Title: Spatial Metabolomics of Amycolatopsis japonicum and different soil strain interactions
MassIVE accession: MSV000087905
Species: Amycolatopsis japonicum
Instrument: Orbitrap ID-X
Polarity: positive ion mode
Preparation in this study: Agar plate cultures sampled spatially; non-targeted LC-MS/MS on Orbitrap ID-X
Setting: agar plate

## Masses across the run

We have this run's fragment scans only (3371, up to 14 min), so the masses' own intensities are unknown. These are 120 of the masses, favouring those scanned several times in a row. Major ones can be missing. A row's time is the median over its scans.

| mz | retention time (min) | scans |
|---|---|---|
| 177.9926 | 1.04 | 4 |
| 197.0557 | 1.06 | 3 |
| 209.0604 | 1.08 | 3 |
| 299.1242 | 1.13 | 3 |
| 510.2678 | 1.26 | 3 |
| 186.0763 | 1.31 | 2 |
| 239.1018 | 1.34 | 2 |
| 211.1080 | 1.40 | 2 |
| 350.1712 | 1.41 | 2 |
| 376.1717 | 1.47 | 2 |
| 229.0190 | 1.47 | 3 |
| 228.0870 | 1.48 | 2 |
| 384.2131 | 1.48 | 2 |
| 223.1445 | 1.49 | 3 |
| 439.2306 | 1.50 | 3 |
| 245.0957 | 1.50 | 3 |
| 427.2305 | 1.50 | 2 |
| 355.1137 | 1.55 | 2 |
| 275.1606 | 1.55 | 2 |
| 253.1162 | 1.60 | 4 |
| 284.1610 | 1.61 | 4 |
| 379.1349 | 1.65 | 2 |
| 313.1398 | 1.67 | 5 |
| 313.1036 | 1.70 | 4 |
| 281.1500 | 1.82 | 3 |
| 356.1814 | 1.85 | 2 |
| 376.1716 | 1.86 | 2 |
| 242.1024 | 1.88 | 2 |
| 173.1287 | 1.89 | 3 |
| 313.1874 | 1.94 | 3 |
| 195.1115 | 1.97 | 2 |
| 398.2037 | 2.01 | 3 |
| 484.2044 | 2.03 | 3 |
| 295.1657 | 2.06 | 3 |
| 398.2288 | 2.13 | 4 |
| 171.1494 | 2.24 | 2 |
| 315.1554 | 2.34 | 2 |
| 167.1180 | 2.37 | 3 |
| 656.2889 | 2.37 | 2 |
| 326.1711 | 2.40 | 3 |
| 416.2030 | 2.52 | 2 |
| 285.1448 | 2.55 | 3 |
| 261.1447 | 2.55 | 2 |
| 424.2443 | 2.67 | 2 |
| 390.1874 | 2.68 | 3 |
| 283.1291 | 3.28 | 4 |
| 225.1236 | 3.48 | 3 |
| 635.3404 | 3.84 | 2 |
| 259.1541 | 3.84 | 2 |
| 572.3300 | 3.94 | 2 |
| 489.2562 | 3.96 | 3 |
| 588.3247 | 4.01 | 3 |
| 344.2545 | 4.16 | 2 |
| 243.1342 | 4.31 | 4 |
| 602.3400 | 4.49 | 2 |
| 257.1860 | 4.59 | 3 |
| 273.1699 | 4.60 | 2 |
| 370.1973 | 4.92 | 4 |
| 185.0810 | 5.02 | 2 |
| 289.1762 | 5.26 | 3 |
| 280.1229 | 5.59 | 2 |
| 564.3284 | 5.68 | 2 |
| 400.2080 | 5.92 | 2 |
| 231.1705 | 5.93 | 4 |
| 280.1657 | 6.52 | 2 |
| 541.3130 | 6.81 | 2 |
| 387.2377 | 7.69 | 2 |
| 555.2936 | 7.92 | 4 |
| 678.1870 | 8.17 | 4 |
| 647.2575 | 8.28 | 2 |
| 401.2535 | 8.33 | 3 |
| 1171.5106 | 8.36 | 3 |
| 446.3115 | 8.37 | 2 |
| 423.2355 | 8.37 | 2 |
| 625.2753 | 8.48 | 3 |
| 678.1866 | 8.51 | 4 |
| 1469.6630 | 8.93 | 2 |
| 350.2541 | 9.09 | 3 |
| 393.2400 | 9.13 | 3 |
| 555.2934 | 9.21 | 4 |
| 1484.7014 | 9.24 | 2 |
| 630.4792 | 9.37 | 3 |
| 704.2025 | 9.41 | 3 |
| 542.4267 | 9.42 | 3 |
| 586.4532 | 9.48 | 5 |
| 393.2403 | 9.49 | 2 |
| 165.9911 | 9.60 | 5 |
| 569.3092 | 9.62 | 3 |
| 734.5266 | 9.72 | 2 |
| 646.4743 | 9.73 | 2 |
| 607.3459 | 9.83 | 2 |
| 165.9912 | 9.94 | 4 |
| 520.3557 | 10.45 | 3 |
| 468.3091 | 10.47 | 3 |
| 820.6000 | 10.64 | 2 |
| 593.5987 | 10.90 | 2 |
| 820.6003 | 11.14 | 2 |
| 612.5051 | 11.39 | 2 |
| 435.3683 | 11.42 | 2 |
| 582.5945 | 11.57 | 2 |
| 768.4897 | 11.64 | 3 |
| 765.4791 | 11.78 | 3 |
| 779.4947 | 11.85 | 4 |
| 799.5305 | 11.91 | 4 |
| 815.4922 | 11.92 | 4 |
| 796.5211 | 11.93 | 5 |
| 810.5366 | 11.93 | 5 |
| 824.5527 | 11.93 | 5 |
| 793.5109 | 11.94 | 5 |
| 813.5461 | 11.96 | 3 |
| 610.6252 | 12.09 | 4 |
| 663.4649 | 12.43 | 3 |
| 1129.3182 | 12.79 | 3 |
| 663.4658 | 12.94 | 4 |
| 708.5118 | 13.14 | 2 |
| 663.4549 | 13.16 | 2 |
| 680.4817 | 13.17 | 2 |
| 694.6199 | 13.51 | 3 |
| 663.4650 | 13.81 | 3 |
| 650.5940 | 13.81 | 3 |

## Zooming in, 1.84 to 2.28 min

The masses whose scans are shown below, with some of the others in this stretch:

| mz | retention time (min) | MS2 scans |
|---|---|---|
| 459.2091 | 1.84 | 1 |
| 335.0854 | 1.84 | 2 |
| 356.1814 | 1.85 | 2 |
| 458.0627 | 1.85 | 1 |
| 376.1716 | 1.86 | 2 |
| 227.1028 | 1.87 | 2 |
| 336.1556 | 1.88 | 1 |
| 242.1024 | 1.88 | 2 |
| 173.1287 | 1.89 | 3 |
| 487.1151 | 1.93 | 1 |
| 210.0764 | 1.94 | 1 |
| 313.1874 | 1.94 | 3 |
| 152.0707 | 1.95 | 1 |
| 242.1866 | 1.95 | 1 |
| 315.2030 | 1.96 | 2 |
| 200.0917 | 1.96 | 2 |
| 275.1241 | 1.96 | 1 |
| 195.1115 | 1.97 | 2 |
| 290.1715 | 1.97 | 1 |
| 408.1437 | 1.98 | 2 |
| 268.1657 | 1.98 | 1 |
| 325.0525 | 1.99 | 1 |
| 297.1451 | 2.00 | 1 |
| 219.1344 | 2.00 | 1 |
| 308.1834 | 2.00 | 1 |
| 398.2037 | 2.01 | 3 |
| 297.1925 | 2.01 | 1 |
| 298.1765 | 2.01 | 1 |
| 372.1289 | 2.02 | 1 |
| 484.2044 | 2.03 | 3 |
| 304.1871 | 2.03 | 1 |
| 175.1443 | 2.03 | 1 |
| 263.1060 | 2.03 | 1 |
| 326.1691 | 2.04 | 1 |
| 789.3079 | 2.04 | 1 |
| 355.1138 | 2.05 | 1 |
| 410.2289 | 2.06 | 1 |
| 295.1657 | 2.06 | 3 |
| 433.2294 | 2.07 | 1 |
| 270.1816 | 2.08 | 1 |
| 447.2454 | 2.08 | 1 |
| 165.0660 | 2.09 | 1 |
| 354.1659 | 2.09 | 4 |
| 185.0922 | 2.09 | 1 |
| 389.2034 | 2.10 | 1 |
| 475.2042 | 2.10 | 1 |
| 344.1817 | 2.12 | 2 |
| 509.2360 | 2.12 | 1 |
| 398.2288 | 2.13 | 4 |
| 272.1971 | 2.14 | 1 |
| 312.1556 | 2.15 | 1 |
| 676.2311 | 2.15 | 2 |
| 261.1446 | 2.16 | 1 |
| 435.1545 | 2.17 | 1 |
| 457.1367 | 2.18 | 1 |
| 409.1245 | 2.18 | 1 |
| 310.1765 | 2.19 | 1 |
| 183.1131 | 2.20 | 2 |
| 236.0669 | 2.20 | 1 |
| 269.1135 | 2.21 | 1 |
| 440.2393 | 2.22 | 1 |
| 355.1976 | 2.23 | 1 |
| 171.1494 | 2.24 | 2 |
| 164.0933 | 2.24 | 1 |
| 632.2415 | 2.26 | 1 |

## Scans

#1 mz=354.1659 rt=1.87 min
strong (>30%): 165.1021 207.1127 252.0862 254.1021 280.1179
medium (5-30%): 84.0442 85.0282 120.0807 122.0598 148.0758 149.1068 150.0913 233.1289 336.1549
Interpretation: C16H24N3O6+; most likely C16H23N3O6 as [M+H]+. No structure assigned. Estimated probability 0.76. Likely class: Carboxylic acids and derivatives.
Annotated peaks:
  84.0442 = C4H6NO+
  85.0282 = C4H5O2+
  120.0807 = C8H10N+
  122.0598 = C7H8NO+
  148.0758 = C9H10NO+
  149.1068 = C9H13N2+
  150.0913 = C9H12NO+
  165.1021 = C9H13N2O+
  207.1127 = C11H15N2O2+
  233.1289 = C13H17N2O2+
  252.0862 = C12H14NO5+
  254.1021 = C12H16NO5+
  280.1179 = C14H18NO5+ loss of C2H6N2O
  336.1549 = C16H22N3O5+ loss of H2O

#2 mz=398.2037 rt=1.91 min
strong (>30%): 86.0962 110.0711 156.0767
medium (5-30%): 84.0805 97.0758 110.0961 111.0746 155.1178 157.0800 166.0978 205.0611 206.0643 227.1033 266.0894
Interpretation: [M+H]+ of C17H27N5O6; a weak lead is CC(C)CC(NC(=O)C(N)CCC(=O)O)C(=O)NC(Cc1cnc[nH]1)C(=O)O or something close to it. Estimated probability 0.51.
Annotated peaks:
  84.0805 = C5H10N+
  86.0962 = C5H12N+
  97.0758 = C5H9N2+
  110.0711 = C5H8N3+
  110.0961 = C7H12N+
  155.1178 = C8H15N2O+
  156.0767 = C6H10N3O2+
  166.0978 = C8H12N3O+
  205.0611 = C10H9N2O3+
  227.1033 = C10H15N2O4+

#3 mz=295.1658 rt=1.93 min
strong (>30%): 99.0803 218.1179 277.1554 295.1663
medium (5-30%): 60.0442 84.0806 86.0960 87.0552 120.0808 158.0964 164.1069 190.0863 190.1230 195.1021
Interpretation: Tentative composition C15H23N2O4+. Estimated probability 0.61.
Annotated peaks:
  60.0442 = C2H6NO+
  84.0806 = C5H10N+
  86.0960 = C5H12N+
  87.0552 = C3H7N2O+
  99.0803 = C6H11O+
  120.0808 = C8H10N+
  158.0964 = C11H12N+
  164.1069 = C10H14NO+
  190.0863 = C11H12NO2+
  190.1230 = C12H16NO+
  195.1021 = C11H15O3+
  218.1179 = C13H16NO2+ loss of C2H7NO2
  277.1554 = C15H21N2O3+ loss of H2O
  295.1663 = C15H23N2O4+ precursor

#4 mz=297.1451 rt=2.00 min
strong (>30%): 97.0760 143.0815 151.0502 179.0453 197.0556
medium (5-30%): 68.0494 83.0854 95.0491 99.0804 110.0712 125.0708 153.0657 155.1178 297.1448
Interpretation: Tentative composition C14H21N2O5+. Estimated probability 0.65.
Annotated peaks:
  68.0494 = C4H6N+
  83.0854 = C6H11+
  95.0491 = C6H7O+
  97.0760 = C5H9N2+
  125.0708 = C6H9N2O+
  143.0815 = C6H11N2O2+
  151.0502 = C7H7N2O2+
  153.0657 = C7H9N2O2+
  155.1178 = C8H15N2O+
  179.0453 = C8H7N2O3+
  197.0556 = C8H9N2O4+
  297.1448 = C14H21N2O5+ precursor

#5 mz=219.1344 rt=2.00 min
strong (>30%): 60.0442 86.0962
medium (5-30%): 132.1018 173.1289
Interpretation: C9H18N2O4, seen as [M+H]+. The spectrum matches Serylleucine, CC(C)CC(NC(=O)C(N)CO)C(=O)O (MSI level 2). No standard was run, so an isomer is possible. Belongs to Organic acids and derivatives / Carboxylic acids and derivatives.
Annotated peaks:
  60.0442 = C2H6NO+
  86.0962 = C5H12N+
  132.1018 = C6H14NO2+ loss of C3H5NO2
  173.1289 = C8H17N2O2+ loss of CH2O2

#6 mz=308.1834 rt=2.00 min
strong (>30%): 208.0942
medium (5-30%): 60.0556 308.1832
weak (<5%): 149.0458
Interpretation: No confident formula. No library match.

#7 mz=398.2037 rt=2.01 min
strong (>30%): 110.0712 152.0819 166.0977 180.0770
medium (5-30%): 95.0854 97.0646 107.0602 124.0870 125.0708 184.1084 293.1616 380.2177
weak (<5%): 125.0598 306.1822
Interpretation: C17H28N5O6+; most likely C17H27N5O6 as [M+H]+. No structure assigned. Estimated probability 0.99. Likely class: Polypeptides.
Annotated peaks:
  95.0854 = C7H11+
  97.0646 = C6H9O+
  107.0602 = C6H7N2+
  110.0712 = C5H8N3+
  124.0870 = C6H10N3+
  125.0598 = C7H9O2+
  125.0708 = C6H9N2O+
  152.0819 = C7H10N3O+
  166.0977 = C8H12N3O+
  180.0770 = C8H10N3O2+
  184.1084 = C8H14N3O2+
  306.1822 = C16H24N3O3+ loss of CH4N2O3
Structure candidates for C17H27N5O6 [M+H]+, most likely first:
  0.08 CC(=O)NC(Cc1cnc[nH]1)C(=O)NC(CC(C)C)C(=O)NC(CO)C(=O)O (in silico)
  0.04 CCC(C)C(NC(=O)C(Cc1cnc[nH]1)NC(C)=O)C(=O)NC(CO)C(=O)O (in silico)
  0.88 other

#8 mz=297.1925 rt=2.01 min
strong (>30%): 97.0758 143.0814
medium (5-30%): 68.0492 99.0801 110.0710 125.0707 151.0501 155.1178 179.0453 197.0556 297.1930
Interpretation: Tentative composition C14H25N4O3+. Estimated probability 0.75.
Annotated peaks:
  68.0492 = C4H6N+
  97.0758 = C5H9N2+
  110.0710 = C5H8N3+
  125.0707 = C6H9N2O+
  143.0814 = C6H11N2O2+
  151.0501 = C7H7N2O2+
  155.1178 = C8H15N2O+
  297.1930 = C14H25N4O3+ precursor

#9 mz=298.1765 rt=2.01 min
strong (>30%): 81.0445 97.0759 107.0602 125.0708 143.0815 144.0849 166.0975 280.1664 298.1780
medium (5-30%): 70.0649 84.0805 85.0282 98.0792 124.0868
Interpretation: C14H24N3O4+; most likely C14H23N3O4 as [M+H]+. No structure assigned. Estimated probability 0.74.
Annotated peaks:
  70.0649 = C4H8N+
  81.0445 = C4H5N2+
  84.0805 = C5H10N+
  85.0282 = C4H5O2+
  97.0759 = C5H9N2+
  107.0602 = C6H7N2+
  124.0868 = C6H10N3+
  125.0708 = C6H9N2O+
  143.0815 = C6H11N2O2+
  166.0975 = C8H12N3O+
  280.1664 = C14H22N3O3+ loss of H2O
  298.1780 = C14H24N3O4+ precursor
Structure candidates for C14H23N3O4 [M+H]+, most likely first:
  0.10 CC(=O)OCC(Cc1cnc[nH]1)NC(=O)CCCCCO (in silico)
  0.90 other

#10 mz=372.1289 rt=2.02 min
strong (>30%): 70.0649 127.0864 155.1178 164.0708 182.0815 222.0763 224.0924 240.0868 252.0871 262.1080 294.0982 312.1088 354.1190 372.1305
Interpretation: Tentative composition C16H22NO9+. Estimated probability 0.85.
Annotated peaks:
  70.0649 = C4H8N+
  164.0708 = C9H10NO2+
  182.0815 = C9H12NO3+
  222.0763 = C11H12NO4+
  224.0924 = C11H14NO4+
  240.0868 = C11H14NO5+
  252.0871 = C12H14NO5+
  262.1080 = C14H16NO4+
  294.0982 = C14H16NO6+ loss of C2H6O3
  354.1190 = C16H20NO8+ loss of H2O
  372.1305 = C16H22NO9+ precursor

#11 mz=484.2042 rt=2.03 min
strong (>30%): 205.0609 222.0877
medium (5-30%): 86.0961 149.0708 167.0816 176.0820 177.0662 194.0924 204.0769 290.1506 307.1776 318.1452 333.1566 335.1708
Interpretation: By mass alone: 167.0816 C8H11N2O2+, 86.0961 C5H12N+. Possible markers: 86.0961 (leucine or isoleucine immonium). Candidate ion formulas, none certain: C20H30N5O9+, score 0.11. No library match.

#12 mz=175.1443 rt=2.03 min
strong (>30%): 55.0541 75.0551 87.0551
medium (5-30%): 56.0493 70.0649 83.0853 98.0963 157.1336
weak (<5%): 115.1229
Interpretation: The ion is C8H19N2O2+. Estimated probability 1.00.
Annotated peaks:
  55.0541 = C4H7+
  56.0493 = C3H6N+
  70.0649 = C4H8N+
  75.0551 = C2H7N2O+
  83.0853 = C6H11+ loss of C2H8N2O2
  87.0551 = C3H7N2O+ loss of C5H12O
  98.0963 = C6H12N+ loss of C2H7NO2
  115.1229 = C6H15N2+ loss of C2H4O2
  157.1336 = C8H17N2O+ loss of H2O

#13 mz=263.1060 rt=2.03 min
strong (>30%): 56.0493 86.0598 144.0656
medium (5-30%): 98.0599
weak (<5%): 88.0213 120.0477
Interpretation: The ion is C10H19N2O4S+. Estimated probability 0.98. Likely class: Carboxylic acids and derivatives.
Annotated peaks:
  56.0493 = C3H6N+
  86.0598 = C4H8NO+
  88.0213 = C3H6NS+
  98.0599 = C5H8NO+
  120.0477 = C4H10NOS+
  144.0656 = C6H10NO3+

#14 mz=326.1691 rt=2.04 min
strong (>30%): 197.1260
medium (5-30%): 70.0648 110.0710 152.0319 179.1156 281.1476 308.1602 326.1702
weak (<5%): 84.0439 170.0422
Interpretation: C13H25N3NaO5+; most likely C13H25N3O5 as [M+Na]+. No structure assigned. Estimated probability 0.98. Likely class: Carboxylic acids and derivatives.
Annotated peaks:
  70.0648 = C4H8N+
  84.0439 = C4H6NO+
  110.0710 = C5H8N3+
  152.0319 = C5H7NNaO3+
  170.0422 = C5H9NNaO4+
  179.1156 = C8H16N2NaO+
  197.1260 = C8H18N2NaO2+
  281.1476 = C12H22N2NaO4+ loss of CH3NO
  326.1702 = C13H25N3NaO5+ precursor

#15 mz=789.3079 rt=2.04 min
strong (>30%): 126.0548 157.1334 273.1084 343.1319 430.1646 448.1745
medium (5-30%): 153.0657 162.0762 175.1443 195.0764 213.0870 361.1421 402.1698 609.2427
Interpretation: Mass differences fit C6H12O6 to 609.2427. By mass alone: 162.0762 C6H12NO4+, 157.1334 C8H17N2O+, 153.0657 C7H9N2O2+, 126.0548 C6H8NO2+. No confident formula. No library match.

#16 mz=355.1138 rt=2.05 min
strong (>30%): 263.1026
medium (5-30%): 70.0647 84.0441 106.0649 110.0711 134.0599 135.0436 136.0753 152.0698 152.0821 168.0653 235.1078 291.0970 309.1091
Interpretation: C15H19N2O8+; most likely C15H18N2O8 as [M+H]+. No structure assigned. Estimated probability 0.89. Likely class: Carboxylic acids and derivatives.
Annotated peaks:
  70.0647 = C4H8N+
  84.0441 = C4H6NO+
  106.0649 = C7H8N+
  134.0599 = C8H8NO+
  135.0436 = C8H7O2+
  136.0753 = C8H10NO+
  152.0698 = C8H10NO2+
  168.0653 = C8H10NO3+
  235.1078 = C12H15N2O3+
  263.1026 = C13H15N2O4+ loss of C2H4O4
  291.0970 = C14H15N2O5+ loss of CH2O2 + H2O
  309.1091 = C14H17N2O6+ loss of CH2O2

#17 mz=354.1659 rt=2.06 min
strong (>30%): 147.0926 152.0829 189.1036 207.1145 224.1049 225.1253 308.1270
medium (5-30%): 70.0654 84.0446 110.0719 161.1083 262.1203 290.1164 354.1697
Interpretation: The ion is C16H24N3O6+. This scan alone may not settle the call.

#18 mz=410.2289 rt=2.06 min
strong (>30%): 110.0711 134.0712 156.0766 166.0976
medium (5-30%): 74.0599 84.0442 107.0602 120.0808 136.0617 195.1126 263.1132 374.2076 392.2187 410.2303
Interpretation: Tentative composition C20H32N3O6+. Estimated probability 0.63.
Annotated peaks:
  74.0599 = C3H8NO+
  84.0442 = C4H6NO+
  107.0602 = C6H7N2+
  110.0711 = C5H8N3+
  120.0808 = C8H10N+
  134.0712 = C7H8N3+
  156.0766 = C6H10N3O2+
  166.0976 = C8H12N3O+
  195.1126 = C10H15N2O2+
  374.2076 = C20H28N3O4+ loss of 2 H2O
  392.2187 = C20H30N3O5+ loss of H2O
  410.2303 = C20H32N3O6+ precursor

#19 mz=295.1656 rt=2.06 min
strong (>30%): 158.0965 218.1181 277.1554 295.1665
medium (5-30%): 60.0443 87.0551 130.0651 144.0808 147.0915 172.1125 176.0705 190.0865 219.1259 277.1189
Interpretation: C15H23N2O4+; most likely C15H22N2O4 as [M+H]+. No structure assigned. Estimated probability 0.75.
Annotated peaks:
  60.0443 = C2H6NO+
  87.0551 = C3H7N2O+
  130.0651 = C9H8N+
  144.0808 = C10H10N+
  147.0915 = C9H11N2+
  158.0965 = C11H12N+
  172.1125 = C12H14N+
  176.0705 = C10H10NO2+
  190.0865 = C11H12NO2+
  218.1181 = C13H16NO2+ loss of C2H7NO2
  219.1259 = C13H17NO2+•
  277.1554 = C15H21N2O3+ loss of H2O
  295.1665 = C15H23N2O4+ precursor

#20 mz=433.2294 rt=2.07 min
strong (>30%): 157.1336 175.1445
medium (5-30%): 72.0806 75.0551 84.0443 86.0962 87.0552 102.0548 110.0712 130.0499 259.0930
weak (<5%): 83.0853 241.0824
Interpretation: C18H33N4O8+; most likely C18H32N4O8 as [M+H]+. No structure assigned. Estimated probability 0.95. Likely class: Carboxylic acids and derivatives.
Annotated peaks:
  72.0806 = C4H10N+
  75.0551 = C2H7N2O+
  83.0853 = C6H11+
  84.0443 = C4H6NO+
  86.0962 = C5H12N+
  87.0552 = C3H7N2O+
  102.0548 = C4H8NO2+
  110.0712 = C5H8N3+
  130.0499 = C5H8NO3+
  157.1336 = C8H17N2O+
  175.1445 = C8H19N2O2+
  241.0824 = C10H13N2O5+
  259.0930 = C10H15N2O6+

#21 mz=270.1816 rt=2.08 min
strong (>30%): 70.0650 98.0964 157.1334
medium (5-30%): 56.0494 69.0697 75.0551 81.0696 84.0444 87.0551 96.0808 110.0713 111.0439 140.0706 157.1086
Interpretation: Candidate ion formulas, none certain: C13H24N3O3+, score 0.56. Top candidate: [M+H]+ of C13H23N3O3. Under C13H24N3O3+: fragment formulas: 157.1334 C8H17N2O+, 140.0706 C7H10NO2+, 111.0439 C6H7O2+, 110.0713 C5H8N3+, 98.0964 C6H12N+, 96.0808 C6H10N+, 87.0551 C3H7N2O+, 84.0444 C4H6NO+, 81.0696 C6H9+, 75.0551 C2H7N2O+, 70.0650 C4H8N+, 69.0697 C5H9+, 56.0494 C3H6N+. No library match.

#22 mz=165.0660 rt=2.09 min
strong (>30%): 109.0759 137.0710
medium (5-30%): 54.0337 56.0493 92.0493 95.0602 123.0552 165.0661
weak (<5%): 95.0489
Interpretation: The ion is C8H9N2O2+. Estimated probability 1.00.
Annotated peaks:
  54.0337 = C3H4N+
  56.0493 = C3H6N+
  92.0493 = C6H6N+ loss of C2H3NO2
  95.0489 = C6H7O+ loss of C2H2N2O
  95.0602 = C5H7N2+ loss of C3H2O2
  109.0759 = C6H9N2+ loss of C2O2
  123.0552 = C6H7N2O+ loss of C2H2O
  137.0710 = C7H9N2O+ loss of CO
  165.0661 = C8H9N2O2+ precursor

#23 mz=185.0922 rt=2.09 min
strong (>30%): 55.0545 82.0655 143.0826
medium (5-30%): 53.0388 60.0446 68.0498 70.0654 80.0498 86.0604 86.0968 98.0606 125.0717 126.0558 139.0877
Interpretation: The ion is C8H13N2O3+. Estimated probability 0.98.
Annotated peaks:
  53.0388 = C4H5+
  55.0545 = C4H7+
  60.0446 = C2H6NO+
  68.0498 = C4H6N+
  70.0654 = C4H8N+
  80.0498 = C5H6N+
  82.0655 = C5H8N+
  86.0604 = C4H8NO+ loss of C4H5NO2
  86.0968 = C5H12N+ loss of C3HNO3
  98.0606 = C5H8NO+ loss of C3H5NO2
  125.0717 = C6H9N2O+ loss of C2H4O2
  126.0558 = C6H8NO2+ loss of C2H5NO

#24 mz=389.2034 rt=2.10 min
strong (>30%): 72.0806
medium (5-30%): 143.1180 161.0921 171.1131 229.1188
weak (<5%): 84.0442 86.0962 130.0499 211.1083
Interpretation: C16H29N4O7+; most likely C16H28N4O7 as [M+H]+. No structure assigned. Estimated probability 0.98.
Annotated peaks:
  72.0806 = C4H10N+
  84.0442 = C4H6NO+
  86.0962 = C5H12N+
  130.0499 = C5H8NO3+
  143.1180 = C7H15N2O+
  161.0921 = C6H13N2O3+
  171.1131 = C8H15N2O2+
  211.1083 = C10H15N2O3+
  229.1188 = C10H17N2O4+

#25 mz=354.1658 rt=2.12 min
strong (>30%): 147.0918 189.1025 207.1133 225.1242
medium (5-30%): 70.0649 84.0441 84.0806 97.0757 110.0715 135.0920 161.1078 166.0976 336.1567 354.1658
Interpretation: Tentative composition C16H24N3O6+. Another ion of the same compound would help confirm this. Estimated probability 0.67.
Annotated peaks:
  70.0649 = C4H8N+
  84.0441 = C4H6NO+
  84.0806 = C5H10N+
  97.0757 = C5H9N2+
  110.0715 = C5H8N3+
  135.0920 = C8H11N2+
  147.0918 = C9H11N2+
  161.1078 = C10H13N2+
  166.0976 = C8H12N3O+
  189.1025 = C11H13N2O+
  207.1133 = C11H15N2O2+
  225.1242 = C11H17N2O3+
  354.1658 = C16H24N3O6+ precursor

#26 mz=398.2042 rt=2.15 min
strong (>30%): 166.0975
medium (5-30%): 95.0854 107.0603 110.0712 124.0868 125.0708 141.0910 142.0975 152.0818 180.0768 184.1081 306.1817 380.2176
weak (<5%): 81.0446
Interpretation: C17H28N5O6+; most likely C17H27N5O6 as [M+H]+. No structure assigned. Estimated probability 0.96. Likely class: Polypeptides.
Annotated peaks:
  81.0446 = C4H5N2+
  95.0854 = C7H11+
  107.0603 = C6H7N2+
  110.0712 = C5H8N3+
  124.0868 = C6H10N3+
  125.0708 = C6H9N2O+
  141.0910 = C8H13O2+
  142.0975 = C6H12N3O+
  152.0818 = C7H10N3O+
  166.0975 = C8H12N3O+
  180.0768 = C8H10N3O2+
  184.1081 = C8H14N3O2+
  306.1817 = C16H24N3O3+ loss of CH4N2O3
Structure candidates for C17H27N5O6 [M+H]+, most likely first:
  0.08 CC(=O)NC(Cc1cnc[nH]1)C(=O)NC(CC(C)C)C(=O)NC(CO)C(=O)O (in silico)
  0.04 CCC(C)C(NC(=O)C(Cc1cnc[nH]1)NC(C)=O)C(=O)NC(CO)C(=O)O (in silico)
  0.88 other

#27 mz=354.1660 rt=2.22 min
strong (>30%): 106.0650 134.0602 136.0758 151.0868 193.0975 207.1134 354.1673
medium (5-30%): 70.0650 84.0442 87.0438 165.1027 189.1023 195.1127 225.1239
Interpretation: Mass differences fit C5H7NO3 to 225.1239, C8H13NO5 to 151.0868. Candidate ion formulas, none certain: C16H24N3O6+, score 0.67. Under C16H24N3O6+: peaks explained: 225.1239 C11H17N2O3+, 207.1134 C11H15N2O2+, 195.1127 C10H15N2O2+, 193.0975 C10H13N2O2+, 189.1023 C11H13N2O+, 165.1027 C9H13N2O+, 151.0868 C8H11N2O+, 136.0758 C8H10NO+, 134.0602 C8H8NO+, 106.0650 C7H8N+, 87.0438 C4H7O2+, 84.0442 C4H6NO+, 70.0650 C4H8N+. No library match.

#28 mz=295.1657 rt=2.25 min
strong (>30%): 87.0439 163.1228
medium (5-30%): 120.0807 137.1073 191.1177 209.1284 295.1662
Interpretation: Tentative composition C15H23N2O4+. Estimated probability 0.80.
Annotated peaks:
  87.0439 = C4H7O2+
  120.0807 = C8H10N+
  137.1073 = C8H13N2+
  163.1228 = C10H15N2+
  191.1177 = C11H15N2O+
  209.1284 = C11H17N2O2+ loss of C4H6O2
  295.1662 = C15H23N2O4+ precursor

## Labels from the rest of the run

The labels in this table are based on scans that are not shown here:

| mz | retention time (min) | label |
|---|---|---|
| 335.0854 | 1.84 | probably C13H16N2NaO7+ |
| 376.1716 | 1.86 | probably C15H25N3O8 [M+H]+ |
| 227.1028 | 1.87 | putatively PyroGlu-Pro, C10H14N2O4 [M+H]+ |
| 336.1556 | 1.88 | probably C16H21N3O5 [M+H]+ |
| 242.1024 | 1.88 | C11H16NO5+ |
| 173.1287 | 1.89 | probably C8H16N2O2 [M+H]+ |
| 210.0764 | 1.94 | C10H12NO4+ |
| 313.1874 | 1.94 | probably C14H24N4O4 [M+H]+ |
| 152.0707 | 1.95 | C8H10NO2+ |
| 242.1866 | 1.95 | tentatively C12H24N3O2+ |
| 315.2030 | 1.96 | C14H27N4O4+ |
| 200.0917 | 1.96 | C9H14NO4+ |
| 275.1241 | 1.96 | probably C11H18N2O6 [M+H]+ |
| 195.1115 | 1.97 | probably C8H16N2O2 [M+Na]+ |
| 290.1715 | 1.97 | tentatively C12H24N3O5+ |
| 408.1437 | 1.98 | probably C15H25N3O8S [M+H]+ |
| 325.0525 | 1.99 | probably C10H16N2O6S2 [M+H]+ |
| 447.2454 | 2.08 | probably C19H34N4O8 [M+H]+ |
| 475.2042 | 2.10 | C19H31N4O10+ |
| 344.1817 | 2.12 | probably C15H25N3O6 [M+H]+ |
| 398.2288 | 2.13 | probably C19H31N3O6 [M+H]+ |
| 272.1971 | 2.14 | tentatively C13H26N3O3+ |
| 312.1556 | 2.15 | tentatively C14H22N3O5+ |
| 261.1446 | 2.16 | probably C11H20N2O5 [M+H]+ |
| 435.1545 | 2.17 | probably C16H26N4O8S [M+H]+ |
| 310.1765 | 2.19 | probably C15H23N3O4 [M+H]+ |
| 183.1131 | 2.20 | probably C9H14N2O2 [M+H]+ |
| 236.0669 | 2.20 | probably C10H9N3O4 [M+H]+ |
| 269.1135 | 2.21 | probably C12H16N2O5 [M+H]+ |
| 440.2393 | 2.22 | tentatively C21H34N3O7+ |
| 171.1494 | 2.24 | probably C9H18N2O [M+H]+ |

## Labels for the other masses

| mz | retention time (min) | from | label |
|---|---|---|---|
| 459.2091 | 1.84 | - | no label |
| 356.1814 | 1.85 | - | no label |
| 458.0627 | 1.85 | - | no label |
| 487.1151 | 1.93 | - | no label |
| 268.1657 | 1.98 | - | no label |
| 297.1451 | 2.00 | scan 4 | tentatively C14H21N2O5+ |
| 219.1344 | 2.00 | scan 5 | putatively Serylleucine or an isomer, C9H18N2O4 [M+H]+ |
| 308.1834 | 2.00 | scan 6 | no label |
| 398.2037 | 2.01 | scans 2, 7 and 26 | tentatively CC(C)CC(NC(=O)C(N)CCC(=O)O)C(=O)NC(Cc1cnc[nH]1)C(=O)O or an isomer, C17H27N5O6 [M+H]+ |
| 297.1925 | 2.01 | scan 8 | tentatively C14H25N4O3+ |
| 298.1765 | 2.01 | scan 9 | probably C14H23N3O4 [M+H]+ |
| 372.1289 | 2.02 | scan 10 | tentatively C16H22NO9+ |
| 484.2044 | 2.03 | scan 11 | no label |
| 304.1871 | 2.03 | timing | probably [M+H]+ of the molecule that gives 326.1691 (C13H25N3O5) |
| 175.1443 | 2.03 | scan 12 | C8H19N2O2+ |
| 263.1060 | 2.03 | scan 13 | C10H19N2O4S+ |
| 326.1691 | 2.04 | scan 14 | probably C13H25N3O5 [M+Na]+ |
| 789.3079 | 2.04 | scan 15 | no label |
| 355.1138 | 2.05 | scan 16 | probably C15H18N2O8 [M+H]+ |
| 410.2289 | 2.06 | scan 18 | tentatively C20H32N3O6+ |
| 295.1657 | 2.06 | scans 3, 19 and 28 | probably C15H22N2O4 [M+H]+ |
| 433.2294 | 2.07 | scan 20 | probably C18H32N4O8 [M+H]+ |
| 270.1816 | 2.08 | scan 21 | no label |
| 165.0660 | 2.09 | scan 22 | C8H9N2O2+ |
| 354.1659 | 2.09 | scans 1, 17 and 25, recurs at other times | probably C16H23N3O6 [M+H]+ (perhaps background, or a peak's tail) |
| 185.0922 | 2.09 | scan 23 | C8H13N2O3+ |
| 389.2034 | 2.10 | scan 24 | probably C16H28N4O7 [M+H]+ |
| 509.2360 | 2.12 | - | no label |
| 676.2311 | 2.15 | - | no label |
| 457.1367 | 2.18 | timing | probably [M+Na]+ of the molecule that gives 435.1545 (C16H26N4O8S) |
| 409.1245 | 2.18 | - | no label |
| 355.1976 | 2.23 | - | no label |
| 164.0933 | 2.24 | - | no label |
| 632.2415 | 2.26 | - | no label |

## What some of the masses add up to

- At 2.04 min, 2 masses probably come from one molecule, C13H25N3O5: 326.1691 [M+Na]+ and 304.1871 [M+H]+.
- At 2.17 min, 2 masses probably come from one molecule, C16H26N4O8S: 435.1545 [M+H]+ and 457.1367 [M+Na]+.